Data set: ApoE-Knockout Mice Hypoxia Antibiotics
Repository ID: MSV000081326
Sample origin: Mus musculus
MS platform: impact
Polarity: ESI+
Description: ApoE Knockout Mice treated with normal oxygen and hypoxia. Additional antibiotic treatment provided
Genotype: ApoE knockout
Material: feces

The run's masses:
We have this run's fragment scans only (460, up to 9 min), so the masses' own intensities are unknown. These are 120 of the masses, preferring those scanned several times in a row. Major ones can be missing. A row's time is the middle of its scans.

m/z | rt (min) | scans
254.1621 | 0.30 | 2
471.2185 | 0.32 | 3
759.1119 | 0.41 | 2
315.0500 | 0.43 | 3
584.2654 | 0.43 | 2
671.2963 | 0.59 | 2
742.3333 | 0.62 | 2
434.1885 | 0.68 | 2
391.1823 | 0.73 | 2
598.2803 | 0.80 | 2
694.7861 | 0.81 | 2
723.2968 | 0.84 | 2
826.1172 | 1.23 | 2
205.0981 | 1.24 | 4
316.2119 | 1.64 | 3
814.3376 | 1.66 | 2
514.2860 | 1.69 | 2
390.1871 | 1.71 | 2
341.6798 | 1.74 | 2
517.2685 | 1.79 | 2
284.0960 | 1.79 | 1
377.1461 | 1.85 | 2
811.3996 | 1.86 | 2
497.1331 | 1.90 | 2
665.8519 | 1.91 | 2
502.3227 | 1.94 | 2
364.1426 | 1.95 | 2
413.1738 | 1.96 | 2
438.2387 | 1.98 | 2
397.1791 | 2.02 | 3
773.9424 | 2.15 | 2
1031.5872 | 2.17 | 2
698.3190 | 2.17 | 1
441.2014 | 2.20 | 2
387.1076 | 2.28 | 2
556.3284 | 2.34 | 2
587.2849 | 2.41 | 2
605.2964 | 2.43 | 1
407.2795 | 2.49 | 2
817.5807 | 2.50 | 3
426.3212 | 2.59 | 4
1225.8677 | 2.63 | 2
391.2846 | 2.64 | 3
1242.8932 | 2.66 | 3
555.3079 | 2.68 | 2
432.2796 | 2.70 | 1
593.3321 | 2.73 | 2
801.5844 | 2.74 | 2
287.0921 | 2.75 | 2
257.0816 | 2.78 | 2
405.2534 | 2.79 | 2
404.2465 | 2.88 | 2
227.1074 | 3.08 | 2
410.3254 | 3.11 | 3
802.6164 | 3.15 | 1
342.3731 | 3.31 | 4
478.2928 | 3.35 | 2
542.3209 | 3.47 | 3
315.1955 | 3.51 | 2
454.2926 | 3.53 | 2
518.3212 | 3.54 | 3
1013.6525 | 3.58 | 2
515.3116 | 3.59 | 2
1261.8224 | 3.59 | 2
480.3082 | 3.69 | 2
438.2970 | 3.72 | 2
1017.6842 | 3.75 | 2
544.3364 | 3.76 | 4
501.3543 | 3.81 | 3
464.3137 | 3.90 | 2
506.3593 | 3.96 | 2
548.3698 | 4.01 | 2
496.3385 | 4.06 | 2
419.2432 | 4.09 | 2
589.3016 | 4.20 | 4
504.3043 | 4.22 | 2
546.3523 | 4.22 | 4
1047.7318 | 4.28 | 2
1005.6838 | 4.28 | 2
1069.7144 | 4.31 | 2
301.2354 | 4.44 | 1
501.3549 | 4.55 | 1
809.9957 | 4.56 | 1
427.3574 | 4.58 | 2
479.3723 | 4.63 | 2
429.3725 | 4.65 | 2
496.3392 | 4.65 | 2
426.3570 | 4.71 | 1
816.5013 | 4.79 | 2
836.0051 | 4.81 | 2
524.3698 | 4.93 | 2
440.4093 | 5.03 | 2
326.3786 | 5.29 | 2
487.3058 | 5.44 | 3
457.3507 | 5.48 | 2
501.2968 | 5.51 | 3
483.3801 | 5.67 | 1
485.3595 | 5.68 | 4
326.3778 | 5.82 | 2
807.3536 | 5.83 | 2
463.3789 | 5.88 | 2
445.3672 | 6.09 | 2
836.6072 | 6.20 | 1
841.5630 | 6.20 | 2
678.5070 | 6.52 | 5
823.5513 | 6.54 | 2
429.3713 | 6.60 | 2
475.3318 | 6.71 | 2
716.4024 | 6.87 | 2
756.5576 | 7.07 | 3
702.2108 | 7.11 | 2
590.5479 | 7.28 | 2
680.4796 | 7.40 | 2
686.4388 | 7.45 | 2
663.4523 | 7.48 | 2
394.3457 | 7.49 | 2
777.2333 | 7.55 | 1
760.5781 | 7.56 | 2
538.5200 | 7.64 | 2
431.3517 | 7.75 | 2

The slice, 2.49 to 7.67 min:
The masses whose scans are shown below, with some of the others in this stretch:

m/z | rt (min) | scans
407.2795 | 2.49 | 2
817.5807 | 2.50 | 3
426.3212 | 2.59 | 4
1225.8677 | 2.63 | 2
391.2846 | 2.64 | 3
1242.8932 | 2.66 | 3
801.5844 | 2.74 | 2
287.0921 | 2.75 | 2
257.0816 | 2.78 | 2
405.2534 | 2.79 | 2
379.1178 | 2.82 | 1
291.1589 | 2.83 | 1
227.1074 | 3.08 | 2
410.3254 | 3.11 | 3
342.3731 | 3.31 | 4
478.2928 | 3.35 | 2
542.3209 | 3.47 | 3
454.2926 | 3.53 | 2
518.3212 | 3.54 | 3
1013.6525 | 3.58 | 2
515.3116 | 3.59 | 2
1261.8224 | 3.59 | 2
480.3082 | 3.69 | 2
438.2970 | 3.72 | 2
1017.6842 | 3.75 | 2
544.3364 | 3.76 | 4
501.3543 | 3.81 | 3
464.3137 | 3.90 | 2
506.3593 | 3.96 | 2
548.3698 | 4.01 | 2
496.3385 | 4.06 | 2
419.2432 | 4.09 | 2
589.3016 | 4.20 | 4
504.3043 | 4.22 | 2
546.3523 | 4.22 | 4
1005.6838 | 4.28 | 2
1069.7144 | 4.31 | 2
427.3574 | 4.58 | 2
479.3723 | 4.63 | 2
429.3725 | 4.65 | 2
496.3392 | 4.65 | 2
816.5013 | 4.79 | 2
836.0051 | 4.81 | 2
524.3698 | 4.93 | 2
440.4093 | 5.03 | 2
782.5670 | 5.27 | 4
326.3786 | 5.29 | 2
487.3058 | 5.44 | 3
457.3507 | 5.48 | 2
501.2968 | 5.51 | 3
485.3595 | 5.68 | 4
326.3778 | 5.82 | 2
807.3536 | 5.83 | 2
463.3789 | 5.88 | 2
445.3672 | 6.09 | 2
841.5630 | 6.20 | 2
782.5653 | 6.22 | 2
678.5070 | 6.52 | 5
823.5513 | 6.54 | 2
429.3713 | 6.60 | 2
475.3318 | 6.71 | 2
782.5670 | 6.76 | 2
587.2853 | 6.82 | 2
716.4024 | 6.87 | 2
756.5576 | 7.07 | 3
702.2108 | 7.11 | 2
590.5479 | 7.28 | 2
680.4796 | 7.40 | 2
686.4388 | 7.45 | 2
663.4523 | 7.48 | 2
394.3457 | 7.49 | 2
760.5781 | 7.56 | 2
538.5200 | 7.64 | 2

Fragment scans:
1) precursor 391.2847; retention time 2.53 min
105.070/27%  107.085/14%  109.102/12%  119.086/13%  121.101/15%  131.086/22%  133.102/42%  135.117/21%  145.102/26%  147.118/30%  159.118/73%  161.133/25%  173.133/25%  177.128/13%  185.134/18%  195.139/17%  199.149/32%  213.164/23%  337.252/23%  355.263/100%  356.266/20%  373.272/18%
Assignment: Composition C24H39O4+; not identified further. Class: Steroids and steroid derivatives.
Peak formulas, by exact mass:
- 105.070 C8H9+
- 107.085 C8H11+
- 109.102 C8H13+
- 119.086 C9H11+
- 121.101 C9H13+
- 131.086 C10H11+
- 133.102 C10H13+
- 135.117 C10H15+
- 145.102 C11H13+
- 147.118 C11H15+
- 159.118 C12H15+
- 161.133 C12H17+
- 173.133 C13H17+
- 177.128 C12H17O+
- 185.134 C14H17+
- 195.139 C12H19O2+
- 199.149 C15H19+
- 213.164 C16H21+
- 337.252 C24H33O+ (3 H2O lost)
- 355.263 C24H35O2+ (2 H2O lost)
- 373.272 C24H37O3+ (H2O lost)

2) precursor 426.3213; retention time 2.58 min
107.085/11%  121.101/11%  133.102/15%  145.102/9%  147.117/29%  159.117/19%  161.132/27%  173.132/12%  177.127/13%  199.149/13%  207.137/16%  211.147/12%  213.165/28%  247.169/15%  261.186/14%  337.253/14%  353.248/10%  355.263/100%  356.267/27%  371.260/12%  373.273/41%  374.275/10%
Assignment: Formula C24H40O5, ion [M+NH4]+. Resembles cholic acid (CC(CCC(=O)O)C1CCC2C3C(O)CC4CC(O)CCC4(C)C3CC(O)C12C) but not peak for peak; possibly an isomer. (Lipids and lipid-like molecules > Steroids and steroid derivatives).
Peak formulas, by exact mass:
- 107.085 C8H11+
- 121.101 C9H13+
- 133.102 C10H13+
- 145.102 C11H13+
- 147.117 C11H15+
- 159.117 C12H15+
- 161.132 C12H17+
- 173.132 C13H17+
- 199.149 C15H19+
- 207.137 C13H19O2+
- 211.147 C16H19+
- 213.165 C16H21+
- 337.253 C24H33O+
- 355.263 C24H35O2+
- 373.273 C24H37O3+ (2 H2O + NH3 lost)

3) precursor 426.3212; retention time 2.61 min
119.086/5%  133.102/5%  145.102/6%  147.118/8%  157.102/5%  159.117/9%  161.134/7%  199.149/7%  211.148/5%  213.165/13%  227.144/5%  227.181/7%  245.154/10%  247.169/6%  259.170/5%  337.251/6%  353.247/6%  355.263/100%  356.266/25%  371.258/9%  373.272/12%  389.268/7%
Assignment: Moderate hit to cholic acid, CC(CCC(=O)O)C1CCC2C3C(O)CC4CC(O)CCC4(C)C3CC(O)C12C; C24H40O5 as [M+NH4]+. The formula is firmer than the structure. Belongs to Lipids and lipid-like molecules > Steroids and steroid derivatives.
Peak formulas, by exact mass:
- 119.086 C9H11+
- 133.102 C10H13+
- 145.102 C11H13+
- 147.118 C11H15+
- 157.102 C12H13+
- 159.117 C12H15+
- 161.134 C12H17+
- 199.149 C15H19+
- 211.148 C16H19+
- 213.165 C16H21+
- 227.144 C16H19O+
- 227.181 C17H23+
- 337.251 C24H33O+
- 355.263 C24H35O2+

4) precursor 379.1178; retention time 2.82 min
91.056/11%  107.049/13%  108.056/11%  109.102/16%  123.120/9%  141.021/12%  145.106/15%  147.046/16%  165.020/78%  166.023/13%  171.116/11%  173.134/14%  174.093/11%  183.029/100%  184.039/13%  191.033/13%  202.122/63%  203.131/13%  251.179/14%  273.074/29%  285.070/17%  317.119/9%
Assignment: Composition C22H19O6+; not identified further. This scan alone may not settle the call.

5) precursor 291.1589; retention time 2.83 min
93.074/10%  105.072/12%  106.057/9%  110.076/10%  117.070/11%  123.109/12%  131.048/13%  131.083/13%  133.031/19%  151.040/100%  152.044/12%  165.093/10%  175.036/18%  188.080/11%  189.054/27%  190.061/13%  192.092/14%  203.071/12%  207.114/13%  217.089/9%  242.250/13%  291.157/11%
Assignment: Best ion formula, uncertain: C17H23O4+.
Peak formulas, by exact mass:
- 117.070 C9H9+
- 151.040 C8H7O3+
- 189.054 C11H9O3+
- 203.071 C12H11O3+ (C5H12O lost)
- 291.157 C17H23O4+ precursor

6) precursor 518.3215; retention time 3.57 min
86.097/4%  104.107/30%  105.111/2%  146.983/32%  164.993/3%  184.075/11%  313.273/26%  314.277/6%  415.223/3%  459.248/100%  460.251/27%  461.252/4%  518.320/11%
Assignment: [M+Na]+ of C24H50NO7P. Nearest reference: LPC 16:0; the fit is partial. Branching and the place of the chain on the backbone are not determined. (lysophosphatidylcholine).
Peak formulas, by exact mass:
- 86.097 C5H12N+
- 104.107 C5H14NO+
- 146.983 C2H5NaO4P+
- 313.273 C19H37O3+
- 415.223 C19H37NaO6P+
- 459.248 C21H41NaO7P+ (C3H9N lost)
- 518.320 C24H50NNaO7P+ precursor

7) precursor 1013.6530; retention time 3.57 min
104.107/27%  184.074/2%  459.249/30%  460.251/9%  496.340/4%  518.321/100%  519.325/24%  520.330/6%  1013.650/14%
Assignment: Comes out with scan 6, and together they fit one molecule, C24H50NO7P, as [M+Na]+ there and [2M+Na]+ here. So this ion is probably C48H100N2NaO14P2+.
Peak formulas, by exact mass:
- 104.107 C5H14NO+
- 1013.650 C48H100N2NaO14P2+ precursor

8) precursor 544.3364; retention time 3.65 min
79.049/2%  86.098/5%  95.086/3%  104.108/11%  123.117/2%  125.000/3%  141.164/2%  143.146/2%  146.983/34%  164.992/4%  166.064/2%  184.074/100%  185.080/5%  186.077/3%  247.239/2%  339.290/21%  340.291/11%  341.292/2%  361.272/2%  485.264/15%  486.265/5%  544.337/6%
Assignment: Composition C26H52NNaO7P+; not identified further. Class: Glycerophospholipids.
Peak formulas, by exact mass:
- 86.098 C5H12N+
- 104.108 C5H14NO+
- 146.983 C2H5NaO4P+
- 164.992 C2H7NaO5P+
- 485.264 C23H43NaO7P+ (C3H9N lost)
- 544.337 C26H52NNaO7P+ precursor

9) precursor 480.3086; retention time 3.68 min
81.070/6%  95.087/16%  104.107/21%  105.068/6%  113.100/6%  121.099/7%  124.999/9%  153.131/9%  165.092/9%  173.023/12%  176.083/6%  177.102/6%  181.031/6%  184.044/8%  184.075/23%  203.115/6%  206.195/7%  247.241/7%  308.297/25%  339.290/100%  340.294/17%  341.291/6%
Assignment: Composition C23H47NO7P+; not identified further. Class: Glycerophospholipids.
Peak formulas, by exact mass:
- 81.070 C6H9+
- 104.107 C5H14NO+
- 165.092 C10H13O2+
- 247.241 C18H31+
- 308.297 C20H38NO+
- 339.290 C21H39O3+

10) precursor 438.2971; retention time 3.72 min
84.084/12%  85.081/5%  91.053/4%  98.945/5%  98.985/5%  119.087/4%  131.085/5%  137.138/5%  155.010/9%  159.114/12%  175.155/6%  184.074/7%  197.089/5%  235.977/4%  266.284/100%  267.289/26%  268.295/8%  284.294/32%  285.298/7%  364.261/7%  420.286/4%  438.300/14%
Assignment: C21H45NO6P+; most likely C21H44NO6P as [M+H]+. No structure assigned. Class: Glycerophospholipids.
Peak formulas, by exact mass:
- 98.985 H4O4P+
- 131.085 C10H11+
- 155.010 C3H8O5P+
- 184.074 C5H15NO4P+
- 266.284 C18H36N+
- 284.294 C18H38NO+
- 364.261 C18H39NO4P+ (C3H6O2 lost)
- 420.286 C21H43NO5P+ (H2O lost)
- 438.300 C21H45NO6P+ precursor

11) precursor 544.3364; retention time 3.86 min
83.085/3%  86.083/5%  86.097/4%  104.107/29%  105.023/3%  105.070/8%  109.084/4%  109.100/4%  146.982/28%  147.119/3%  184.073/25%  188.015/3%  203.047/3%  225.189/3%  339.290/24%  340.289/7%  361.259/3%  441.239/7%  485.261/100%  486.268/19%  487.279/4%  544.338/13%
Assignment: C26H52NNaO7P+; most likely C26H52NO7P as [M+Na]+. No structure assigned. Class: Glycerophospholipids.
Peak formulas, by exact mass:
- 86.097 C5H12N+
- 104.107 C5H14NO+
- 105.070 C8H9+
- 146.982 C2H5NaO4P+
- 441.239 C21H39NaO6P+
- 485.261 C23H43NaO7P+ (C3H9N lost)
- 544.338 C26H52NNaO7P+ precursor

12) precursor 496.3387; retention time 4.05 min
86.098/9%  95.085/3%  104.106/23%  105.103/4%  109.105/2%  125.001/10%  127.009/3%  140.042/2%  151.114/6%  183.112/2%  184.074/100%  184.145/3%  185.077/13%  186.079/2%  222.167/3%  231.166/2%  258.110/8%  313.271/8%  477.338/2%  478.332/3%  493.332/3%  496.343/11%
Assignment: Lipid: LPC 16:0 (C24H50NO7P, [M+H]+).
Peak formulas, by exact mass:
- 86.098 C5H12N+
- 104.106 C5H14NO+
- 125.001 C2H6O4P+
- 184.074 C5H15NO4P+
- 258.110 C8H21NO6P+
- 496.343 C24H51NO7P+ precursor

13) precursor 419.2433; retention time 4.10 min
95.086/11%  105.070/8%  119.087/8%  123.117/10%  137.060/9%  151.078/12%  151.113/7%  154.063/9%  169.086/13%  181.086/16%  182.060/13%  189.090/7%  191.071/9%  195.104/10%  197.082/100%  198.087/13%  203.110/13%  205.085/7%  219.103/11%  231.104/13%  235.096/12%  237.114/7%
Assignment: Composition C24H35O6+; not identified further. Class: Prenol lipids.
Peak formulas, by exact mass:
- 95.086 C7H11+
- 105.070 C8H9+
- 119.087 C9H11+
- 123.117 C9H15+
- 137.060 C8H9O2+
- 151.113 C10H15O+
- 169.086 C9H13O3+
- 181.086 C10H13O3+
- 189.090 C12H13O2+
- 191.071 C11H11O3+
- 197.082 C10H13O4+
- 219.103 C13H15O3+
- 231.104 C14H15O3+
- 235.096 C13H15O4+
- 237.114 C13H17O4+

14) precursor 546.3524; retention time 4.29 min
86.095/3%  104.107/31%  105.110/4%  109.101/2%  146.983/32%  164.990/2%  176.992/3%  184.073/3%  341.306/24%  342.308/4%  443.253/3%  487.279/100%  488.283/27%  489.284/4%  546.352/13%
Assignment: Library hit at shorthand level: LPC 18:0 | C26H54NO7P | [M+Na]+. The spectrum gives chain length, not branching or attachment site. Class: lysophosphatidylcholine.
Peak formulas, by exact mass:
- 104.107 C5H14NO+
- 109.101 C8H13+
- 146.983 C2H5NaO4P+
- 341.306 C21H41O3+
- 487.279 C23H45NaO7P+ (C3H9N lost)
- 546.352 C26H54NNaO7P+ precursor

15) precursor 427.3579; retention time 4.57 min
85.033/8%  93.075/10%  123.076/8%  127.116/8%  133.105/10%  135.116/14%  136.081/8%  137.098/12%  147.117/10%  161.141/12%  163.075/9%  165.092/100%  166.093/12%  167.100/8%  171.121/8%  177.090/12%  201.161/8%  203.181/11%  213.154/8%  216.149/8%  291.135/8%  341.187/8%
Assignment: Composition C29H47O2+; not identified further.
Ranked candidates for C29H46O2 [M+H]+:
- Cc1c(C)c2c(c(C)c1O)CCC(C)(CCCC(C)CC=CC(C)C=CCC(C)C)O2, p=0.11
- CC(C)=CCCC(C)=CCCC(C)CCCC1(C)CCc2c(C)c(O)c(C)c(C)c2O1, p=0.03
- something else, p=0.86
Peak formulas, by exact mass:
- 135.116 C10H15+
- 137.098 C9H13O+
- 147.117 C11H15+
- 163.075 C10H11O2+
- 165.092 C10H13O2+
- 177.090 C11H13O2+
- 203.181 C15H23+

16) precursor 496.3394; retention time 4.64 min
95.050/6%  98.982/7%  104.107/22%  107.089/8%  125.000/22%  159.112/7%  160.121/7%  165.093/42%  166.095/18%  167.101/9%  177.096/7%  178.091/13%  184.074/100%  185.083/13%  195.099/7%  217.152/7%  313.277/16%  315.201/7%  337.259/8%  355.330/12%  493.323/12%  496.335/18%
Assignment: Fragments are those of a lysophosphatidylcholine. Mass fits LPC 16:0, C24H50NO7P, as [M+H]+.
Peak formulas, by exact mass:
- 95.050 C6H7O+
- 104.107 C5H14NO+
- 125.000 C2H6O4P+
- 165.093 C10H13O2+
- 184.074 C5H15NO4P+
- 185.083 C9H13O4+
- 313.277 C19H37O3+

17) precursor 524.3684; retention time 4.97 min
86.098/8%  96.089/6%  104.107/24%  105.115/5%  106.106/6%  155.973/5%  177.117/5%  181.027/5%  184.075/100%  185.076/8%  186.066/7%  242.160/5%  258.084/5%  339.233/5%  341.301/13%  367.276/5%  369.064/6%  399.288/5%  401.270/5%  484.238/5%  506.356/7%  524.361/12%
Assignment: LPC 18:0, C26H54NO7P, [M+H]+; lysophosphatidylcholine by its class-specific fragments.
Peak formulas, by exact mass:
- 104.107 C5H14NO+
- 181.027 C5H10O5P+
- 339.233 C16H36O5P+
- 399.288 C19H44O6P+
- 401.270 C18H42O7P+

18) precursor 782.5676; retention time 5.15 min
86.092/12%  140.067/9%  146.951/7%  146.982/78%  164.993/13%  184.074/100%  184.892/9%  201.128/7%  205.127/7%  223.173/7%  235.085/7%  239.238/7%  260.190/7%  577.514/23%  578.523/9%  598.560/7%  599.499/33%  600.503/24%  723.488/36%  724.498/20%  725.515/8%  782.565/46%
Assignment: Composition C42H82NNaO8P+; not identified further. Class: Glycerophospholipids.
Peak formulas, by exact mass:
- 146.982 C2H5NaO4P+
- 164.993 C2H7NaO5P+
- 201.128 C14H17O+
- 239.238 C16H31O+
- 725.515 C39H75NaO8P+ (C3H7N lost)
- 782.565 C42H82NNaO8P+ precursor

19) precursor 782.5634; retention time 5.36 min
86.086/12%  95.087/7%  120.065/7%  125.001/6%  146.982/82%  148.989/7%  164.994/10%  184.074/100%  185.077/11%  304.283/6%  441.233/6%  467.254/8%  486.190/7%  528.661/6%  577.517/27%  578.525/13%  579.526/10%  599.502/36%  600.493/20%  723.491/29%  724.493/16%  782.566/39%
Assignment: Composition C42H82NNaO8P+; not identified further. Class: Glycerophospholipids.
Peak formulas, by exact mass:
- 95.087 C7H11+
- 120.065 C4H10NO3+
- 146.982 C2H5NaO4P+
- 304.283 C17H38NO3+
- 467.254 C23H41NaO6P+
- 723.491 C39H73NaO8P+ (C3H9N lost)
- 724.493 C38H72NNaO8P+ (C4H10 lost)
- 782.566 C42H82NNaO8P+ precursor

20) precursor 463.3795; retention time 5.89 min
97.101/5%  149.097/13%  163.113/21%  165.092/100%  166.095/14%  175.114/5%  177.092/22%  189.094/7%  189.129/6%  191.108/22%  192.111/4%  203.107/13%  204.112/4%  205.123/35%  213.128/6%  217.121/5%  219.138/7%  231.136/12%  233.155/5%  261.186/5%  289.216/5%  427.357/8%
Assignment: C29H51O4+; most likely C29H50O4 as [M+H]+. No structure assigned. Class: Prenol lipids.
Ranked candidates for C29H50O4 [M+H]+:
- Cc1c(C)c2c(c(C)c1O)CCC(C)(CCCC(C)CCCC(C)(O)CCCC(C)(C)O)O2, p=0.22
- Cc1c(C)c2c(c(C)c1O)CCC(C)(CCCC(C)CC(O)CC(C)CCCC(C)(C)O)O2, p=0.05
- CC1=C(C)C(=O)C(CCC(C)(O)CCCC(C)CCCC(C)CCCC(C)CO)=C(C)C1=O, p=0.04
- something else, p=0.69
Peak formulas, by exact mass:
- 97.101 C7H13+
- 149.097 C10H13O+
- 163.113 C11H15O+
- 165.092 C10H13O2+
- 177.092 C11H13O2+
- 189.129 C13H17O+
- 191.108 C12H15O2+
- 203.107 C13H15O2+
- 205.123 C13H17O2+
- 213.128 C15H17O+
- 219.138 C14H19O2+
- 233.155 C15H21O2+
- 261.186 C17H25O2+
- 289.216 C19H29O2+
- 427.357 C29H47O2+ (2 H2O lost)

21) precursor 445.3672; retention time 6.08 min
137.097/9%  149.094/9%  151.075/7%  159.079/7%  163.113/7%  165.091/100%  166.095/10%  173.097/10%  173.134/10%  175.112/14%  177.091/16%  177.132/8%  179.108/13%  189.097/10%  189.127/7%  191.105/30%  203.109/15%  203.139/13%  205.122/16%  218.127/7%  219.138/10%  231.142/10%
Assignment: Composition C29H49O3+; not identified further. Class: Prenol lipids.
Peak formulas, by exact mass:
- 137.097 C9H13O+
- 151.075 C9H11O2+
- 163.113 C11H15O+
- 165.091 C10H13O2+
- 173.097 C12H13O+
- 173.134 C13H17+
- 175.112 C12H15O+
- 177.091 C11H13O2+
- 179.108 C11H15O2+
- 189.127 C13H17O+
- 203.109 C13H15O2+
- 205.122 C13H17O2+
- 219.138 C14H19O2+

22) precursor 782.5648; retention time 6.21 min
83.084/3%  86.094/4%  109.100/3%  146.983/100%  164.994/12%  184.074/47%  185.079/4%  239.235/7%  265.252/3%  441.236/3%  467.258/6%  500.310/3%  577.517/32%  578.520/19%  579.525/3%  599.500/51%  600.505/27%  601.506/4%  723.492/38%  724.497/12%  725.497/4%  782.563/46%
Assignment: Composition C42H82NNaO8P+; not identified further. Class: Glycerophospholipids.
Peak formulas, by exact mass:
- 146.983 C2H5NaO4P+
- 467.258 C23H41NaO6P+
- 723.492 C39H73NaO8P+ (C3H9N lost)
- 782.563 C42H82NNaO8P+ precursor

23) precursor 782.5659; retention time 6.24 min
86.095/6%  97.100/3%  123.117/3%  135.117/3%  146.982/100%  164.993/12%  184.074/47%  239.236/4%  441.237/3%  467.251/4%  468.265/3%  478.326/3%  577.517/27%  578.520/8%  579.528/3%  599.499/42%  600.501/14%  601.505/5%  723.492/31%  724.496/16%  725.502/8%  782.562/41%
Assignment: Composition C42H82NNaO8P+; not identified further. Class: Glycerophospholipids.
Peak formulas, by exact mass:
- 146.982 C2H5NaO4P+
- 164.993 C2H7NaO5P+
- 723.492 C39H73NaO8P+ (C3H9N lost)
- 782.562 C42H82NNaO8P+ precursor

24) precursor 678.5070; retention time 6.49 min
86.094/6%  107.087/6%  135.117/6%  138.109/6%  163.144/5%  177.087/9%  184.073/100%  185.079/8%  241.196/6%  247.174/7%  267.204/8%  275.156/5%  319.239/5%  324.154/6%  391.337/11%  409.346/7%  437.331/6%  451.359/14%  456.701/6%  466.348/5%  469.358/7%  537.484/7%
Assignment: Composition C36H73NO8P+; not identified further. Class: Glycerophospholipids.
Peak formulas, by exact mass:
- 107.087 C8H11+
- 135.117 C10H15+
- 184.073 C5H15NO4P+
- 241.196 C18H25+
- 319.239 C17H36O3P+
- 391.337 C22H48O3P+
- 409.346 C22H50O4P+
- 451.359 C24H52O5P+

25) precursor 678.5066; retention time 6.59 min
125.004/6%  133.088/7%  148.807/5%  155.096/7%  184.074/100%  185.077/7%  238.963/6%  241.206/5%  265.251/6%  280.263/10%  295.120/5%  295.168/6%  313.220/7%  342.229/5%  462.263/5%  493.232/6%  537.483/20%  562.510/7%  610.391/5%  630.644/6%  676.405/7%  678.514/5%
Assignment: Composition C36H73NO8P+; not identified further. Class: Glycerophospholipids.
Peak formulas, by exact mass:
- 184.074 C5H15NO4P+
- 265.251 C18H33O+
- 280.263 C18H34NO+
- 313.220 C21H29O2+
- 342.229 C18H32NO5+
- 678.514 C36H73NO8P+ precursor

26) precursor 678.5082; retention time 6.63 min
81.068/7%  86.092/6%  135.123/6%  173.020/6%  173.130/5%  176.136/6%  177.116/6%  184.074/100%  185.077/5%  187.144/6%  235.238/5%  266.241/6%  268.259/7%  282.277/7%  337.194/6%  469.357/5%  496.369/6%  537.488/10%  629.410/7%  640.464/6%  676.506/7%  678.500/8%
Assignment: Composition C36H73NO8P+; not identified further. Class: Glycerophospholipids.
Peak formulas, by exact mass:
- 173.020 C3H10O6P+
- 184.074 C5H15NO4P+
- 537.488 C34H65O4+

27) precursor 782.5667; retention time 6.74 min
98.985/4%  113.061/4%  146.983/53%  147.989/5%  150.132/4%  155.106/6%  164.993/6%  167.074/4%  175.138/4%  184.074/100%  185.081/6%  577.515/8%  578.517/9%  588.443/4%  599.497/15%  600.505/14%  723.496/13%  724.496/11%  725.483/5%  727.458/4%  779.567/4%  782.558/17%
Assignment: Composition C42H82NNaO8P+; not identified further. Class: Glycerophospholipids.
Peak formulas, by exact mass:
- 113.061 C6H9O2+
- 146.983 C2H5NaO4P+
- 164.993 C2H7NaO5P+
- 185.081 C9H13O4+
- 723.496 C39H73NaO8P+ (C3H9N lost)
- 724.496 C38H72NNaO8P+ (C4H10 lost)

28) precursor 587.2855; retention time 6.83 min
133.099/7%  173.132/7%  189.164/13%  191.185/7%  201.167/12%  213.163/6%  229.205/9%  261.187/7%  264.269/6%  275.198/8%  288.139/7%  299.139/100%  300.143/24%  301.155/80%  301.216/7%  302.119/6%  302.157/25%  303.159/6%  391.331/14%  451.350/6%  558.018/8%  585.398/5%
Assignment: Best ion formula, uncertain: C33H39N4O6+. Class: Tetrapyrroles and derivatives.
Ranked candidates for C33H38N4O6 [M+H]+:
- C=Cc1c(CC2=NC(=O)C(CCC(=O)O)=C2C)[nH]c(Cc2[nH]c(CC3=NC(=O)C(CCC(=O)O)=C3C)c(C)c2CC)c1C, p=0.05
- CCC1=C(C)C(Cc2[nH]c(Cc3[nH]c(CC4=NC(=O)C(C)=C4CC)c(C)c3C=CC(=O)O)c(CCC(=O)O)c2C)=NC1=O, p=0.05
- C=CC1=C(C)C(=O)NC1=Cc1[nH]c(Cc2[nH]c(CC3=NC(=O)C(CC)=C3C)c(C)c2CCC(=O)O)c(CCC(=O)O)c1C, p=0.04
- something else, p=0.86
Peak formulas, by exact mass:
- 173.132 C13H17+
- 189.164 C14H21+
- 213.163 C16H21+
- 261.187 C17H25O2+
- 275.198 C13H27N2O4+
- 288.139 C20H18NO+
- 299.139 C17H19N2O3+
- 301.155 C17H21N2O3+
- 302.119 C20H16NO2+

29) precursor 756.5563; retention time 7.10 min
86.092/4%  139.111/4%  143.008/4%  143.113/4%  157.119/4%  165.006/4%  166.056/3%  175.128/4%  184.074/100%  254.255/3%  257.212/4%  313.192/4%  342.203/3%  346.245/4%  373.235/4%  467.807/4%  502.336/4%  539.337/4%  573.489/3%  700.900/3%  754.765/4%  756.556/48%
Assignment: PC 34:3, C42H78NO8P, [M+H]+; phosphatidylcholine by its class-specific fragments. Only the total of carbons and double bonds is known.
Peak formulas, by exact mass:
- 184.074 C5H15NO4P+
- 756.556 C42H79NO8P+ precursor

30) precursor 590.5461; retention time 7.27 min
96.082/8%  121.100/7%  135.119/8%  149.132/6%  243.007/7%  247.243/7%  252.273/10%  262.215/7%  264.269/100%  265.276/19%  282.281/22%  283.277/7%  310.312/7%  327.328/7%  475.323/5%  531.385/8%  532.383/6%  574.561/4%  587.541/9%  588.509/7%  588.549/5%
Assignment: Tentatively the lipid Cer 38:3;O2 (C38H71NO3, [M+H]+).
Peak formulas, by exact mass:
- 96.082 C6H10N+
- 135.119 C10H15+
- 149.132 C11H17+
- 247.243 C18H31+
- 264.269 C18H34N+
- 282.281 C18H36NO+
- 310.312 C20H40NO+
- 327.328 C21H43O2+

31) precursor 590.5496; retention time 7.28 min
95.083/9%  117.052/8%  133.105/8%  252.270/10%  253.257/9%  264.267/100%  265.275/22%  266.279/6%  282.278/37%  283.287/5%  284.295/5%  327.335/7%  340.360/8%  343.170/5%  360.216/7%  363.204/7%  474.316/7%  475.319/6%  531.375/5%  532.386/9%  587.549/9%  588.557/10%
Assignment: [M+H]+ of Cer 18:1;O2/20:2, C38H71NO3 (rule-based lipid annotation). Double-bond positions are not determined.
Peak formulas, by exact mass:
- 252.270 C17H34N+
- 282.278 C18H36NO+
- 284.295 C18H38NO+
- 340.360 C22H46NO+

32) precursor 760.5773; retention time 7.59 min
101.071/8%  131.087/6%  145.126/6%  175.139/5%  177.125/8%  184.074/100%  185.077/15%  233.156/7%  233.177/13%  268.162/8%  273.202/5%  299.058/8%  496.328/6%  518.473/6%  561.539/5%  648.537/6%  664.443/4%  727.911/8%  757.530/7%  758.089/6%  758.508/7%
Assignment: Likely the lipid PC 34:1 (C42H82NO8P, [M+H]+). This scan alone may not settle the call.
Peak formulas, by exact mass:
- 131.087 C10H11+
- 184.074 C5H15NO4P+
- 233.156 C15H21O2+
- 233.177 C12H25O4+
- 518.473 C30H65NO3P+
- 648.537 C36H75NO6P+

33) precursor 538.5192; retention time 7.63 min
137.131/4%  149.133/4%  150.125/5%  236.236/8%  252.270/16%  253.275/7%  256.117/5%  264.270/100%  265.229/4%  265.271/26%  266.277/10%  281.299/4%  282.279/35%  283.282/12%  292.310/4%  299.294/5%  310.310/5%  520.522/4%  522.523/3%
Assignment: [M+H]+ of Cer 18:1;O2/16:0, C34H67NO3 (rule-based lipid annotation).
Peak formulas, by exact mass:
- 149.133 C11H17+
- 252.270 C17H34N+
- 264.270 C18H34N+
- 282.279 C18H36NO+
- 299.294 C19H39O2+
- 310.310 C20H40NO+

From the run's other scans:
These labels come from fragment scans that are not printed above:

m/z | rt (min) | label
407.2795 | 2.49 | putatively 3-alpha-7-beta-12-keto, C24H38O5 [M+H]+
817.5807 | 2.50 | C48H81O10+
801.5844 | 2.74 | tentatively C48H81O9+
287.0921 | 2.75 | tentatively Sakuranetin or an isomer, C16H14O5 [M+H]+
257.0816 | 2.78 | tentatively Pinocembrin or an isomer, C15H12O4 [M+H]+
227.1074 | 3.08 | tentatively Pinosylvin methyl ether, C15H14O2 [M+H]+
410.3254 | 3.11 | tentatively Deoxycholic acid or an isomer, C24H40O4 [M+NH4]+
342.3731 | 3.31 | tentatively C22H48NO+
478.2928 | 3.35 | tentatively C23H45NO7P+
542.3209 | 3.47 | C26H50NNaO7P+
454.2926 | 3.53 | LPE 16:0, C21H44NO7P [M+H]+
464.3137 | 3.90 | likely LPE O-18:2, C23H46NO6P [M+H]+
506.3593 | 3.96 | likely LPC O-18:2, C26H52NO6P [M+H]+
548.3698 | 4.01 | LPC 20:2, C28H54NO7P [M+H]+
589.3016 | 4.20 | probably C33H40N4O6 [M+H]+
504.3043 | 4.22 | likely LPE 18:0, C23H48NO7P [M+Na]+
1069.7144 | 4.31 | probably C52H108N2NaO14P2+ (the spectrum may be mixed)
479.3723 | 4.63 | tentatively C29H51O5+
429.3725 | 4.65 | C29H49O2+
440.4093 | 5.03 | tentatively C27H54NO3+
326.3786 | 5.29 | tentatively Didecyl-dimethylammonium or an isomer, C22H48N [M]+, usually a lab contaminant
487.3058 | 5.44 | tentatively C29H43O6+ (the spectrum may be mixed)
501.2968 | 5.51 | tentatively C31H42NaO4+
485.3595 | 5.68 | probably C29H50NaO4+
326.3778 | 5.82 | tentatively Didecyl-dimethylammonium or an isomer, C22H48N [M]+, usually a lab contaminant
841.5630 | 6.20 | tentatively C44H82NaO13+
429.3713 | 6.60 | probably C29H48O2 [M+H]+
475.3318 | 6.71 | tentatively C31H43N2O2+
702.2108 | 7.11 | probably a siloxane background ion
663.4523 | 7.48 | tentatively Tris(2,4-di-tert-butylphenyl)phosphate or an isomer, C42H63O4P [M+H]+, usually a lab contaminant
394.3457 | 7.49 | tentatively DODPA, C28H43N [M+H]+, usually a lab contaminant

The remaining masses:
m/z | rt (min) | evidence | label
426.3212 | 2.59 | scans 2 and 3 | tentatively cholic acid or an isomer, C24H40O5 [M+NH4]+
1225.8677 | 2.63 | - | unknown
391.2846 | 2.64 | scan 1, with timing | probably [M+H-H2O]+ of the molecule that gives 426.3212 (tentatively cholic acid or an isomer)
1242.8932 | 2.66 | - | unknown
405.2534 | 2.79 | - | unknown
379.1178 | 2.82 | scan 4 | probably C22H19O6+
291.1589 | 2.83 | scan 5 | tentatively C17H23O4+
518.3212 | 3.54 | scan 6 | tentatively LPC 16:0 or an isomer, C24H50NO7P [M+Na]+
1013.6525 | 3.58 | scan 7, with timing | probably [2M+Na]+ of the molecule that gives 518.3212 (tentatively LPC 16:0 or an isomer)
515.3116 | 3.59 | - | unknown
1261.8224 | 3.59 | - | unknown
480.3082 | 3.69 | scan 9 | C23H47NO7P+
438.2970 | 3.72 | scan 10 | probably C21H44NO6P [M+H]+
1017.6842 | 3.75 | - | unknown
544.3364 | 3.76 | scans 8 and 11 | probably C26H52NO7P [M+Na]+
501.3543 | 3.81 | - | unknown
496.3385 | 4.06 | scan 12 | LPC 16:0, C24H50NO7P [M+H]+
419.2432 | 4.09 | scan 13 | C24H35O6+
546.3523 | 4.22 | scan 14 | putatively LPC 18:0, C26H54NO7P [M+Na]+
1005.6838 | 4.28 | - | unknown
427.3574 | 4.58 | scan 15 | C29H47O2+
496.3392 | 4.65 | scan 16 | LPC 16:0, C24H50NO7P [M+H]+
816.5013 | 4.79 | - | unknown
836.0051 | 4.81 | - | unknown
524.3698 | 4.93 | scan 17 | LPC 18:0, C26H54NO7P [M+H]+
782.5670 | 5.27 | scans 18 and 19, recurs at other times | C42H82NNaO8P+ (perhaps background, or a peak's tail)
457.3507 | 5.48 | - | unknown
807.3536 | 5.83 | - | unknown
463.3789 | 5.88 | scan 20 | probably C29H50O4 [M+H]+
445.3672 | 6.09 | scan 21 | C29H49O3+
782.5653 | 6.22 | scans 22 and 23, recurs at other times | C42H82NNaO8P+ (perhaps background, or a peak's tail)
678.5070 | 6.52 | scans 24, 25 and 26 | C36H73NO8P+
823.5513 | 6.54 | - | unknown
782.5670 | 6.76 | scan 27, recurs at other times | C42H82NNaO8P+ (perhaps background, or a peak's tail)
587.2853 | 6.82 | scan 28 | tentatively C33H39N4O6+
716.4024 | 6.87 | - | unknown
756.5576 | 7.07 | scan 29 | PC 34:3, C42H78NO8P [M+H]+
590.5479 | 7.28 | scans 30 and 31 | Cer 18:1;O2/20:2, C38H71NO3 [M+H]+
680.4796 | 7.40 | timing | probably [M+NH4]+ of the molecule that gives 663.4523 (tentatively Tris(2,4-di-tert-butylphenyl)phosphate or an isomer), usually a lab contaminant
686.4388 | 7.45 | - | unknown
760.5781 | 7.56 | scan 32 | likely PC 34:1, C42H82NO8P [M+H]+
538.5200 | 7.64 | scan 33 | Cer 18:1;O2/16:0, C34H67NO3 [M+H]+

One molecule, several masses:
- At 2.59 min, 2 masses probably come from one molecule, tentatively cholic acid or an isomer (C24H40O5): 426.3212 [M+NH4]+ and 391.2846 [M+H-H2O]+.
- At 3.54 min, 2 masses probably come from one molecule, tentatively LPC 16:0 or an isomer (C24H50NO7P): 518.3212 [M+Na]+ and 1013.6525 [2M+Na]+.
- At 7.48 min, 2 masses probably come from one molecule, tentatively Tris(2,4-di-tert-butylphenyl)phosphate or an isomer (C42H63O4P), usually a lab contaminant: 663.4523 [M+H]+ and 680.4796 [M+NH4]+.